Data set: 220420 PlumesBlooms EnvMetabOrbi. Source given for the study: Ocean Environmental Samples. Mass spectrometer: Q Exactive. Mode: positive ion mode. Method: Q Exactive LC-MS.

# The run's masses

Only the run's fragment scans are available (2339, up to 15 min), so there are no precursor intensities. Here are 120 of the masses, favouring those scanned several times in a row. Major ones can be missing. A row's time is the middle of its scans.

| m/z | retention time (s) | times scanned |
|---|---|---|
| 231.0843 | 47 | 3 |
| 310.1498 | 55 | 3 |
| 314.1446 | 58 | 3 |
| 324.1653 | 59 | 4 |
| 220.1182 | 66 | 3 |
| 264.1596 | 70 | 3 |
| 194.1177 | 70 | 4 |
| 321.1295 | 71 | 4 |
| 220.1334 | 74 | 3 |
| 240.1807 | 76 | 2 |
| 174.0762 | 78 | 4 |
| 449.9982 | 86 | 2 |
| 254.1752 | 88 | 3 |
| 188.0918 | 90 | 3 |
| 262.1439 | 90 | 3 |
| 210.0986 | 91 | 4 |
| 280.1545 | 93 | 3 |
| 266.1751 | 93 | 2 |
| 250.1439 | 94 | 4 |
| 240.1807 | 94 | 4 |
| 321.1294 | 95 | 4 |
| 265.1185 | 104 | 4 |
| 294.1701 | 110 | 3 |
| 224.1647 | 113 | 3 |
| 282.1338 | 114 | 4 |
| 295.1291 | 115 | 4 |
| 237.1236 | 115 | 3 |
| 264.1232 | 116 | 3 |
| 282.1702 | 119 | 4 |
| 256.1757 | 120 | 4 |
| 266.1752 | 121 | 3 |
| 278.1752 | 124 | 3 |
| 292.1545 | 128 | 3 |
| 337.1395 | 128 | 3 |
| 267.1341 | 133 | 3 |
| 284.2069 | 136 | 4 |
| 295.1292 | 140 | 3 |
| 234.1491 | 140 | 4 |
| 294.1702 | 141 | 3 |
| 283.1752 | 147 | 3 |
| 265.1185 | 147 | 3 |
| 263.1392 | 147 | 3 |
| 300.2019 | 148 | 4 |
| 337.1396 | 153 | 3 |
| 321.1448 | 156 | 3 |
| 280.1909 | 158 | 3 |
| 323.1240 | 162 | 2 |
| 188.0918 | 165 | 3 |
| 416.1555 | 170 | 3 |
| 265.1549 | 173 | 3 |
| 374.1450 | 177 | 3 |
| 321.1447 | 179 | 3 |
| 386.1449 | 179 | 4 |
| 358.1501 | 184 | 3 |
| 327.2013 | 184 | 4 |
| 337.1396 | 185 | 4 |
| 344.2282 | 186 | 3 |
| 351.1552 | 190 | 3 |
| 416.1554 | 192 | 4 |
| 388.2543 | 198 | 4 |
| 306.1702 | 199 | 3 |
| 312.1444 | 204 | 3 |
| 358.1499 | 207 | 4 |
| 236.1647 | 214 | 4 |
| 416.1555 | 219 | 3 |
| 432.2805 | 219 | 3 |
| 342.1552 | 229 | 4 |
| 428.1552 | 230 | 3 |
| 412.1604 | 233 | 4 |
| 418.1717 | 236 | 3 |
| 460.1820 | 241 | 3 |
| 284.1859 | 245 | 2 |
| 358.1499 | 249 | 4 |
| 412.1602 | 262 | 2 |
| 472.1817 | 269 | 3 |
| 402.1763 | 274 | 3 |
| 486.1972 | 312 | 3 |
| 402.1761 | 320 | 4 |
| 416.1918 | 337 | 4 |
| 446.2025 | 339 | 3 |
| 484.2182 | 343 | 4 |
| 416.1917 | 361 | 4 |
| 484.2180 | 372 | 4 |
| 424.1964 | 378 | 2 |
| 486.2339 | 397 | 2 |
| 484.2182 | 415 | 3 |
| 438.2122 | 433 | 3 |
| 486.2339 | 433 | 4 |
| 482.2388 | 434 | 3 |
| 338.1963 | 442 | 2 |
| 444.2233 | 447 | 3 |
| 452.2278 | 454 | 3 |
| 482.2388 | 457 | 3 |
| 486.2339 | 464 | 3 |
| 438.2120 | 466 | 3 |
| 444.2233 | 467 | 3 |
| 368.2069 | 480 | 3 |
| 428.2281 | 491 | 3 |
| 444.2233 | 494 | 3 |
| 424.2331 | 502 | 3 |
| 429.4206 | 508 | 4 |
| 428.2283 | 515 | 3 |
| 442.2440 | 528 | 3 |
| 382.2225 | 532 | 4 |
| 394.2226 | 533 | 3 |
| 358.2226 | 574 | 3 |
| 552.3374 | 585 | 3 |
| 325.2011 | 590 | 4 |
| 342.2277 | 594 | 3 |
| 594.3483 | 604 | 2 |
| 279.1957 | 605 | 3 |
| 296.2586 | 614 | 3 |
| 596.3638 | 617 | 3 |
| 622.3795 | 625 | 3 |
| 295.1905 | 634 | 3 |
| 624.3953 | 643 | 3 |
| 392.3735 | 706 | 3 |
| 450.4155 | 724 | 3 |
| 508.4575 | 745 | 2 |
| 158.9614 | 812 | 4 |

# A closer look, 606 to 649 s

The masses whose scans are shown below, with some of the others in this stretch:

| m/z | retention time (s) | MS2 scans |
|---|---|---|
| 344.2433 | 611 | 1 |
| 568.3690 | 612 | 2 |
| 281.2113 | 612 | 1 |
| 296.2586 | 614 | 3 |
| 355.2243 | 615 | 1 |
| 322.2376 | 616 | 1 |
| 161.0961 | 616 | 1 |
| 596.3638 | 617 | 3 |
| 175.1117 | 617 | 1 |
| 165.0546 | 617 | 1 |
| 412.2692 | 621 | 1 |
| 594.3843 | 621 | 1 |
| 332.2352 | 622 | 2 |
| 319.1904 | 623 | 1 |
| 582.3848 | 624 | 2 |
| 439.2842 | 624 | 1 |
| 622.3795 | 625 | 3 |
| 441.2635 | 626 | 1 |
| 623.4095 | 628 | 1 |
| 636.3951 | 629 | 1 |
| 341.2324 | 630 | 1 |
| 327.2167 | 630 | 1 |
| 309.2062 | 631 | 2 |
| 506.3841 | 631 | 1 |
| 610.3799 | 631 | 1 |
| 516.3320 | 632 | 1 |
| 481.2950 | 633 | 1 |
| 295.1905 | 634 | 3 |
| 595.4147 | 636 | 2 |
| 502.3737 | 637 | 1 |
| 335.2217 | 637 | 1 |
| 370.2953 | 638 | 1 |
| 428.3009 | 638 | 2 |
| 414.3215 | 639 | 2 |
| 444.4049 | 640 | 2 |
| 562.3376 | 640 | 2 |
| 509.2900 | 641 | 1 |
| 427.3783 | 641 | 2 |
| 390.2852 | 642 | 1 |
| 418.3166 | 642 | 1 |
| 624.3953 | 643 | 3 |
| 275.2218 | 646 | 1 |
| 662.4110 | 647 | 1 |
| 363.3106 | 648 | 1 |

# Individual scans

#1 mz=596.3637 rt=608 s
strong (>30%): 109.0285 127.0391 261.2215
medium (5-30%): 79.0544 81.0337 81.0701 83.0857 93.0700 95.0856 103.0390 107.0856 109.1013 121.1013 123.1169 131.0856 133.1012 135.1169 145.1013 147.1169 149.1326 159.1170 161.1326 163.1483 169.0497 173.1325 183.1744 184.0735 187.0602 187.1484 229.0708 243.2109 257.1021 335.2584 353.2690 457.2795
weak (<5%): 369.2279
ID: C28H54NO12+; most likely C28H50O12 as [M+NH4]+. No structure assigned. Class: Saccharolipids. This scan alone may not settle the call.
Peak formulas, by exact mass: m/z 79.0544 C6H7+; m/z 81.0337 C5H5O+; m/z 81.0701 C6H9+; m/z 83.0857 C6H11+; m/z 93.0700 C7H9+; m/z 95.0856 C7H11+; m/z 103.0390 C4H7O3+; m/z 107.0856 C8H11+; m/z 109.0285 C6H5O2+; m/z 109.1013 C8H13+; m/z 121.1013 C9H13+; m/z 123.1169 C9H15+; m/z 127.0391 C6H7O3+; m/z 131.0856 C10H11+; m/z 133.1012 C10H13+; m/z 135.1169 C10H15+; m/z 145.1013 C11H13+; m/z 147.1169 C11H15+; m/z 149.1326 C11H17+; m/z 159.1170 C12H15+; m/z 161.1326 C12H17+; m/z 163.1483 C12H19+; m/z 169.0497 C8H9O4+; m/z 173.1325 C13H17+; m/z 183.1744 C12H23O+; m/z 187.0602 C8H11O5+; m/z 187.1484 C14H19+; m/z 229.0708 C10H13O6+; m/z 243.2109 C18H27+; m/z 257.1021 C12H17O6+; m/z 261.2215 C18H29O+; m/z 353.2690 C21H37O4+

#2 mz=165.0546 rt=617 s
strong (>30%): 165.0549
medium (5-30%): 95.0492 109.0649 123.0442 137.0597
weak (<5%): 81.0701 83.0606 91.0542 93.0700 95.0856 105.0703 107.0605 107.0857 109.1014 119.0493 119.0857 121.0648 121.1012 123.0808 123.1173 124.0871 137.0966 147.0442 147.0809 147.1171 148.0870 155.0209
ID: Ion formula C9H9O3+; adduct and structure open.
Peak formulas, by exact mass: m/z 81.0701 C6H9+ loss of C3O3; m/z 91.0542 C7H7+ loss of C2H2O3; m/z 93.0700 C7H9+ loss of C2O3; m/z 95.0492 C6H7O+ loss of C3H2O2; m/z 109.0649 C7H9O+ loss of C2O2; m/z 119.0493 C8H7O+ loss of CH2O2; m/z 121.0648 C8H9O+ loss of CO2; m/z 123.0442 C7H7O2+ loss of C2H2O; m/z 137.0597 C8H9O2+ loss of CO; m/z 147.0442 C9H7O2+ loss of H2O; m/z 165.0549 C9H9O3+ (precursor)

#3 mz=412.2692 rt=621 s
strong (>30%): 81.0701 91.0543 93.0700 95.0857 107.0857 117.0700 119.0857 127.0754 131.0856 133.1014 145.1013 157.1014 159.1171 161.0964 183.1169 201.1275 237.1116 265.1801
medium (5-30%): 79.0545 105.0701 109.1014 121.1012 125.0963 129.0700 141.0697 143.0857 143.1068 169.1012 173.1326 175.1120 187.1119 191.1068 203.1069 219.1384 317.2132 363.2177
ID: Ion formula C22H38NO6+; adduct and structure open.
Peak formulas, by exact mass: m/z 79.0545 C6H7+; m/z 81.0701 C6H9+; m/z 91.0543 C7H7+; m/z 93.0700 C7H9+; m/z 95.0857 C7H11+; m/z 105.0701 C8H9+; m/z 107.0857 C8H11+; m/z 109.1014 C8H13+; m/z 117.0700 C9H9+; m/z 119.0857 C9H11+; m/z 121.1012 C9H13+; m/z 125.0963 C8H13O+; m/z 127.0754 C7H11O2+; m/z 129.0700 C10H9+; m/z 131.0856 C10H11+; m/z 133.1014 C10H13+; m/z 141.0697 C11H9+; m/z 143.0857 C11H11+; m/z 143.1068 C8H15O2+; m/z 145.1013 C11H13+; m/z 157.1014 C12H13+; m/z 159.1171 C12H15+; m/z 161.0964 C11H13O+; m/z 169.1012 C13H13+; m/z 173.1326 C13H17+; m/z 175.1120 C12H15O+; m/z 183.1169 C14H15+; m/z 187.1119 C13H15O+; m/z 191.1068 C12H15O2+; m/z 201.1275 C14H17O+; m/z 203.1069 C13H15O2+; m/z 219.1384 C14H19O2+; m/z 237.1116 C13H17O4+; m/z 265.1801 C16H25O3+; m/z 363.2177 C21H31O5+

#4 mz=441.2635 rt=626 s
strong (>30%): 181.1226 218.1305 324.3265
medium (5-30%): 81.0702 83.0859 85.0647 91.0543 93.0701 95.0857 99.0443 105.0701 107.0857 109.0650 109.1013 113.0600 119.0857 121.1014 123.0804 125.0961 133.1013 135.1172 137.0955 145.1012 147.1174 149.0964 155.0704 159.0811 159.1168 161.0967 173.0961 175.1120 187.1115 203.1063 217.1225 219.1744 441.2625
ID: Ion formula C27H37O5+; adduct and structure open.
Peak formulas, by exact mass: m/z 81.0702 C6H9+; m/z 83.0859 C6H11+; m/z 85.0647 C5H9O+; m/z 91.0543 C7H7+; m/z 93.0701 C7H9+; m/z 95.0857 C7H11+; m/z 99.0443 C5H7O2+; m/z 105.0701 C8H9+; m/z 107.0857 C8H11+; m/z 109.0650 C7H9O+; m/z 109.1013 C8H13+; m/z 113.0600 C6H9O2+; m/z 119.0857 C9H11+; m/z 121.1014 C9H13+; m/z 123.0804 C8H11O+; m/z 125.0961 C8H13O+; m/z 133.1013 C10H13+; m/z 135.1172 C10H15+; m/z 137.0955 C9H13O+; m/z 145.1012 C11H13+; m/z 147.1174 C11H15+; m/z 149.0964 C10H13O+; m/z 155.0704 C8H11O3+; m/z 159.0811 C11H11O+; m/z 159.1168 C12H15+; m/z 161.0967 C11H13O+; m/z 173.0961 C12H13O+; m/z 175.1120 C12H15O+; m/z 181.1226 C11H17O2+; m/z 187.1115 C13H15O+; m/z 203.1063 C13H15O2+; m/z 217.1225 C14H17O2+; m/z 218.1305 C14H18O2+•; m/z 219.1744 C15H23O+; m/z 441.2625 C27H37O5+ (precursor)

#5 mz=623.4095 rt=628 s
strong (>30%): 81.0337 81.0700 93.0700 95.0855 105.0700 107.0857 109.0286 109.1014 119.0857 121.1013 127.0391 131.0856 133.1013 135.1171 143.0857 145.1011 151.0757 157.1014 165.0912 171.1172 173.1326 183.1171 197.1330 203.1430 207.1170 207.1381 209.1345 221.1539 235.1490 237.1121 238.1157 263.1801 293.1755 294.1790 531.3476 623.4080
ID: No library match. Ranked ion formulas (unconfirmed): C42H55O4+, score 0.63; C34H59N2O6S+, score 0.10. The first would be C42H54O4 as [M+H]+. Assuming C42H55O4+: fragment formulas: 531.3476 C35H47O4+, 293.1755 C17H25O4+, 263.1801 C20H23+, 237.1121 C13H17O4+, 235.1490 C18H19+, 221.1539 C14H21O2+, 207.1381 C13H19O2+, 207.1170 C16H15+, 203.1430 C14H19O+, 197.1330 C15H17+, 183.1171 C14H15+, 173.1326 C13H17+, 171.1172 C13H15+, 165.0912 C10H13O2+, 157.1014 C12H13+, 151.0757 C9H11O2+, 145.1011 C11H13+, 143.0857 C11H11+, 135.1171 C10H15+, 133.1013 C10H13+, 131.0856 C10H11+, 127.0391 C6H7O3+, 121.1013 C9H13+, 119.0857 C9H11+, 109.1014 C8H13+, 109.0286 C6H5O2+, 107.0857 C8H11+, 105.0700 C8H9+, 95.0855 C7H11+, 93.0700 C7H9+, 81.0700 C6H9+, 81.0337 C5H5O+.

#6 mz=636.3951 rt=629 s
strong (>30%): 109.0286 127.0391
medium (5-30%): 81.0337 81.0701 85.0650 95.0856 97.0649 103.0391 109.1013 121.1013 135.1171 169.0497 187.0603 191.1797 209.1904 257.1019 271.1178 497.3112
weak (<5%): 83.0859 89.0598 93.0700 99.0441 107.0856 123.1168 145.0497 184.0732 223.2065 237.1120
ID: C31H58NO12+; most likely C31H54O12 as [M+NH4]+. No structure assigned.
Peak formulas, by exact mass: m/z 81.0337 C5H5O+; m/z 81.0701 C6H9+; m/z 85.0650 C5H9O+; m/z 93.0700 C7H9+; m/z 95.0856 C7H11+; m/z 97.0649 C6H9O+; m/z 103.0391 C4H7O3+; m/z 107.0856 C8H11+; m/z 109.0286 C6H5O2+; m/z 109.1013 C8H13+; m/z 121.1013 C9H13+; m/z 127.0391 C6H7O3+; m/z 135.1171 C10H15+; m/z 145.0497 C6H9O4+; m/z 169.0497 C8H9O4+; m/z 187.0603 C8H11O5+; m/z 191.1797 C14H23+; m/z 209.1904 C14H25O+; m/z 257.1019 C12H17O6+; m/z 271.1178 C13H19O6+

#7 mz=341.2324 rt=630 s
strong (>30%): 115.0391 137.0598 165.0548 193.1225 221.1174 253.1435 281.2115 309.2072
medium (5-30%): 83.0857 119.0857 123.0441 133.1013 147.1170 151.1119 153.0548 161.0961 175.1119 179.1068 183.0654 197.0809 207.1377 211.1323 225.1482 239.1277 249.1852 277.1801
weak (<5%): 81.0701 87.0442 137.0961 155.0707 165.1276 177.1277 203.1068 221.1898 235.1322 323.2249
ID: Ion formula C19H33O5+; adduct and structure open.
Peak formulas, by exact mass: m/z 83.0857 C6H11+; m/z 115.0391 C5H7O3+; m/z 119.0857 C9H11+; m/z 123.0441 C7H7O2+; m/z 133.1013 C10H13+; m/z 137.0598 C8H9O2+; m/z 137.0961 C9H13O+; m/z 147.1170 C11H15+; m/z 151.1119 C10H15O+; m/z 153.0548 C8H9O3+; m/z 161.0961 C11H13O+; m/z 165.0548 C9H9O3+; m/z 175.1119 C12H15O+; m/z 177.1277 C12H17O+; m/z 179.1068 C11H15O2+; m/z 183.0654 C9H11O4+; m/z 193.1225 C12H17O2+; m/z 197.0809 C10H13O4+; m/z 207.1377 C13H19O2+; m/z 211.1323 C12H19O3+; m/z 221.1898 C15H25O+; m/z 225.1482 C13H21O3+; m/z 239.1277 C13H19O4+; m/z 249.1852 C16H25O2+ loss of C3H8O3; m/z 253.1435 C14H21O4+ loss of C5H12O; m/z 277.1801 C17H25O3+; m/z 281.2115 C17H29O3+ loss of C2H4O2; m/z 309.2072 C18H29O4+ loss of CH4O

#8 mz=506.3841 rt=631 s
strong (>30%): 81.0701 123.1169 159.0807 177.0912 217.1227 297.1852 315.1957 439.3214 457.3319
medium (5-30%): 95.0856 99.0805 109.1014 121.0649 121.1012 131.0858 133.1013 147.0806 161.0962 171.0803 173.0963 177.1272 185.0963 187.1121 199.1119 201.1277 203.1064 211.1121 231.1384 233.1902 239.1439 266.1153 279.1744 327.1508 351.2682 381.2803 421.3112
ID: C30H52NO5+; most likely C30H48O5 as [M+NH4]+. No structure assigned.
Peak formulas, by exact mass: m/z 81.0701 C6H9+; m/z 95.0856 C7H11+; m/z 99.0805 C6H11O+; m/z 109.1014 C8H13+; m/z 121.0649 C8H9O+; m/z 121.1012 C9H13+; m/z 123.1169 C9H15+; m/z 131.0858 C10H11+; m/z 133.1013 C10H13+; m/z 147.0806 C10H11O+; m/z 159.0807 C11H11O+; m/z 161.0962 C11H13O+; m/z 171.0803 C12H11O+; m/z 173.0963 C12H13O+; m/z 177.0912 C11H13O2+; m/z 177.1272 C12H17O+; m/z 185.0963 C13H13O+; m/z 187.1121 C13H15O+; m/z 199.1119 C14H15O+; m/z 201.1277 C14H17O+; m/z 203.1064 C13H15O2+; m/z 211.1121 C15H15O+; m/z 217.1227 C14H17O2+; m/z 231.1384 C15H19O2+; m/z 233.1902 C16H25O+; m/z 239.1439 C17H19O+; m/z 266.1153 C14H18O5+•; m/z 421.3112 C29H41O2+; m/z 439.3214 C29H43O3+; m/z 457.3319 C29H45O4+

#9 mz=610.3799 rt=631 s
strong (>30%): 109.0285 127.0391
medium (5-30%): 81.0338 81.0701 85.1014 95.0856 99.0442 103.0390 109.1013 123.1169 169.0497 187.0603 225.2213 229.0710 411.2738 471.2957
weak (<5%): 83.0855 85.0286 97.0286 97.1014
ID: C29H56NO12+; most likely C29H52O12 as [M+NH4]+. No structure assigned. Class: Saccharolipids.
Peak formulas, by exact mass: m/z 81.0338 C5H5O+; m/z 81.0701 C6H9+; m/z 83.0855 C6H11+; m/z 85.1014 C6H13+; m/z 95.0856 C7H11+; m/z 99.0442 C5H7O2+; m/z 103.0390 C4H7O3+; m/z 109.0285 C6H5O2+; m/z 109.1013 C8H13+; m/z 123.1169 C9H15+; m/z 127.0391 C6H7O3+; m/z 169.0497 C8H9O4+; m/z 187.0603 C8H11O5+; m/z 225.2213 C15H29O+; m/z 229.0710 C10H13O6+

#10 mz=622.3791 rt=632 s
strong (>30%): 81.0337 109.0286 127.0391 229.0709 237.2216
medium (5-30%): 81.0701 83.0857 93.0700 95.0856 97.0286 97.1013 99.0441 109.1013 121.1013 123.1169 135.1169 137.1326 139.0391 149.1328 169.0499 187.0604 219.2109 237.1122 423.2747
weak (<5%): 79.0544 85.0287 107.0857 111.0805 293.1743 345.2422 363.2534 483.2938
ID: C30H56NO12+; most likely C30H52O12 as [M+NH4]+. No structure assigned. Class: Saccharolipids.
Peak formulas, by exact mass: m/z 81.0337 C5H5O+; m/z 81.0701 C6H9+; m/z 83.0857 C6H11+; m/z 93.0700 C7H9+; m/z 95.0856 C7H11+; m/z 97.0286 C5H5O2+; m/z 97.1013 C7H13+; m/z 99.0441 C5H7O2+; m/z 107.0857 C8H11+; m/z 109.0286 C6H5O2+; m/z 109.1013 C8H13+; m/z 121.1013 C9H13+; m/z 123.1169 C9H15+; m/z 127.0391 C6H7O3+; m/z 135.1169 C10H15+; m/z 137.1326 C10H17+; m/z 139.0391 C7H7O3+; m/z 149.1328 C11H17+; m/z 169.0499 C8H9O4+; m/z 187.0604 C8H11O5+; m/z 219.2109 C16H27+; m/z 229.0709 C10H13O6+; m/z 237.1122 C13H17O4+; m/z 237.2216 C16H29O+; m/z 293.1743 C17H25O4+

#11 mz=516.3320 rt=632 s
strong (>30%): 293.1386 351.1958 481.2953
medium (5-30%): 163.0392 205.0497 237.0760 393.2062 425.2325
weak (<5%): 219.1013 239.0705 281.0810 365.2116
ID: C30H46NO6+; most likely C30H42O6 as [M+NH4]+. No structure assigned. Class: Benzene and substituted derivatives.
Peak formulas, by exact mass: m/z 163.0392 C9H7O3+; m/z 205.0497 C11H9O4+; m/z 237.0760 C12H13O5+; m/z 281.0810 C17H13O4+; m/z 293.1386 C16H21O5+; m/z 481.2953 C30H41O5+ loss of H2O + NH3

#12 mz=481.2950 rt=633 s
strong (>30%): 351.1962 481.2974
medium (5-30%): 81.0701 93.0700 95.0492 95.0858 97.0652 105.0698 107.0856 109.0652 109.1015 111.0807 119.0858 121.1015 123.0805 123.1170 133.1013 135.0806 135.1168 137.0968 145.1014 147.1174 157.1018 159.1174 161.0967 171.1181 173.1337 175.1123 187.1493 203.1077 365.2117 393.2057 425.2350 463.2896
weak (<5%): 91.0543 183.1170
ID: Ion formula C30H41O5+; adduct and structure open.
Peak formulas, by exact mass: m/z 81.0701 C6H9+; m/z 91.0543 C7H7+; m/z 93.0700 C7H9+; m/z 95.0492 C6H7O+; m/z 95.0858 C7H11+; m/z 97.0652 C6H9O+; m/z 105.0698 C8H9+; m/z 107.0856 C8H11+; m/z 109.0652 C7H9O+; m/z 109.1015 C8H13+; m/z 111.0807 C7H11O+; m/z 119.0858 C9H11+; m/z 121.1015 C9H13+; m/z 123.0805 C8H11O+; m/z 123.1170 C9H15+; m/z 133.1013 C10H13+; m/z 135.0806 C9H11O+; m/z 135.1168 C10H15+; m/z 137.0968 C9H13O+; m/z 145.1014 C11H13+; m/z 147.1174 C11H15+; m/z 157.1018 C12H13+; m/z 159.1174 C12H15+; m/z 161.0967 C11H13O+; m/z 175.1123 C12H15O+; m/z 183.1170 C14H15+; m/z 187.1493 C14H19+; m/z 203.1077 C13H15O2+; m/z 351.1962 C23H27O3+; m/z 365.2117 C24H29O3+; m/z 393.2057 C25H29O4+ loss of C5H12O; m/z 481.2974 C30H41O5+ (precursor)

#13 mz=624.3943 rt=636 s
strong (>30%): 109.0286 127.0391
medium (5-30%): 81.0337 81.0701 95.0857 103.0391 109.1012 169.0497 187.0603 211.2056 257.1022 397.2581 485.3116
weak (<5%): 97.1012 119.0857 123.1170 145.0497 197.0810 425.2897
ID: C30H58NO12+; most likely C30H54O12 as [M+NH4]+. No structure assigned. Class: Saccharolipids.
Peak formulas, by exact mass: m/z 81.0337 C5H5O+; m/z 81.0701 C6H9+; m/z 95.0857 C7H11+; m/z 103.0391 C4H7O3+; m/z 109.0286 C6H5O2+; m/z 109.1012 C8H13+; m/z 127.0391 C6H7O3+; m/z 145.0497 C6H9O4+; m/z 169.0497 C8H9O4+; m/z 187.0603 C8H11O5+; m/z 197.0810 C10H13O4+; m/z 211.2056 C14H27O+; m/z 257.1022 C12H17O6+

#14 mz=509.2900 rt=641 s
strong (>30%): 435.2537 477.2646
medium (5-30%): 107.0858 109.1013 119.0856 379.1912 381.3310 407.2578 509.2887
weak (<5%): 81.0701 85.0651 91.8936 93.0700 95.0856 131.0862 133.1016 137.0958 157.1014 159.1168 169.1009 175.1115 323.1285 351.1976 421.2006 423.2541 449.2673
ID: Best ion formula, uncertain: C31H41O6+.
Peak formulas, by exact mass: m/z 81.0701 C6H9+; m/z 85.0651 C5H9O+; m/z 95.0856 C7H11+; m/z 107.0858 C8H11+; m/z 109.1013 C8H13+; m/z 119.0856 C9H11+; m/z 323.1285 C20H19O4+; m/z 379.1912 C24H27O4+; m/z 407.2578 C27H35O3+; m/z 435.2537 C28H35O4+ loss of C3H6O2; m/z 477.2646 C30H37O5+ loss of CH4O; m/z 509.2887 C31H41O6+ (precursor)

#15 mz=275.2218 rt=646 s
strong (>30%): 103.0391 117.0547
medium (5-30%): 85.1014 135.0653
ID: C15H31O4+; most likely C15H30O4 as [M+H]+. No structure assigned.
Peak formulas, by exact mass: m/z 85.1014 C6H13+; m/z 103.0391 C4H7O3+; m/z 117.0547 C5H9O3+; m/z 135.0653 C5H11O4+

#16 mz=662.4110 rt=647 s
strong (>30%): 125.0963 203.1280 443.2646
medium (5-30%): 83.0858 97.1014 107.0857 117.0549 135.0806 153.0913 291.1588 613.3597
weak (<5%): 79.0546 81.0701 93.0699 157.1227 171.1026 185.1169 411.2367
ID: C33H60NO12+; most likely C33H56O12 as [M+NH4]+. No structure assigned.
Peak formulas, by exact mass: m/z 79.0546 C6H7+; m/z 83.0858 C6H11+; m/z 97.1014 C7H13+; m/z 107.0857 C8H11+; m/z 117.0549 C5H9O3+; m/z 125.0963 C8H13O+; m/z 135.0806 C9H11O+; m/z 153.0913 C9H13O2+; m/z 157.1227 C9H17O2+; m/z 185.1169 C10H17O3+; m/z 203.1280 C10H19O4+; m/z 291.1588 C17H23O4+; m/z 443.2646 C23H39O8+; m/z 613.3597 C32H53O11+
Possible structures for C33H56O12 [M+NH4]+ (probability): COC(=O)CCCCCCCC(=O)OCC(COC(=O)CCCCCCCC(=O)OC)OC(=O)CCCCCCCC(=O)OC (in silico) 17%; something else 83%

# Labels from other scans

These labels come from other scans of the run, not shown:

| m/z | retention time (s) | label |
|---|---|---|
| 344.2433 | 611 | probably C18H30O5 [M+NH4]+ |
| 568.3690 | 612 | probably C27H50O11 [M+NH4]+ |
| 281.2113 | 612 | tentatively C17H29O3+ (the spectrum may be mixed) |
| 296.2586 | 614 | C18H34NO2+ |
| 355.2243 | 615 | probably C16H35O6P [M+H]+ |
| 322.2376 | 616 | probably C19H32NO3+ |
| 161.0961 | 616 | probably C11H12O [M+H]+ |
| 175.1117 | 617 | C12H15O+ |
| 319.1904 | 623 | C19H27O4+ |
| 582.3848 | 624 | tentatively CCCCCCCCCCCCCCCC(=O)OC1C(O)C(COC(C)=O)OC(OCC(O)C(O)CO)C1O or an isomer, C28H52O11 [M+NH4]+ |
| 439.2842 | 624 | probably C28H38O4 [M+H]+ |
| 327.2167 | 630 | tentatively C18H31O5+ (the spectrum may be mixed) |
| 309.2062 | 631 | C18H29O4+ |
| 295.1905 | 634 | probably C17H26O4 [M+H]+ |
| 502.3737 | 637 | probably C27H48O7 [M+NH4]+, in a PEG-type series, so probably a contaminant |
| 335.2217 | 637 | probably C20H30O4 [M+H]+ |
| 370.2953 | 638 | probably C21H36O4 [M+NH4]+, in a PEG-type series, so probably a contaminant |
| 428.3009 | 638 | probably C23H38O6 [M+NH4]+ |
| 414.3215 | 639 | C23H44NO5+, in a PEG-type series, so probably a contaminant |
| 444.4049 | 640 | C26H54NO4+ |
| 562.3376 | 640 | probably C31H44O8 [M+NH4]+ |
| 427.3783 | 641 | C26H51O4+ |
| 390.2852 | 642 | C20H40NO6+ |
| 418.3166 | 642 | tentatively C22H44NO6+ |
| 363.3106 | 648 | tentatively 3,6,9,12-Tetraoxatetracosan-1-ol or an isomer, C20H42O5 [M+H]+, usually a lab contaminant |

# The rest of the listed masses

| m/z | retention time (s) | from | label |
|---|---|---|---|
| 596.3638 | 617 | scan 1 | probably C28H50O12 [M+NH4]+ |
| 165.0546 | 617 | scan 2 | C9H9O3+ |
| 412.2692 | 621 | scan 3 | C22H38NO6+ |
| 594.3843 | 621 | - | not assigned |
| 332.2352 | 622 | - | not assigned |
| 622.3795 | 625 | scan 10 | probably C30H52O12 [M+NH4]+ |
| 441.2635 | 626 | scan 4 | C27H37O5+ |
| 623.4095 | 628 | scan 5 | not assigned |
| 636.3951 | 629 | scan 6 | probably C31H54O12 [M+NH4]+ |
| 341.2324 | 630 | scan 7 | C19H33O5+ |
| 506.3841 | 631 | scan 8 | probably C30H48O5 [M+NH4]+ |
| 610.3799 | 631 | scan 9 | probably C29H52O12 [M+NH4]+ |
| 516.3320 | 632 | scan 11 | probably C30H42O6 [M+NH4]+ |
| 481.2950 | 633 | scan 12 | C30H41O5+ |
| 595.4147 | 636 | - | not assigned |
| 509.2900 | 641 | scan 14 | tentatively C31H41O6+ |
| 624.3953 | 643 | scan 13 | probably C30H54O12 [M+NH4]+ |
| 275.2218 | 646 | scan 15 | probably C15H30O4 [M+H]+ |
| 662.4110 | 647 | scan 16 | probably C33H56O12 [M+NH4]+ |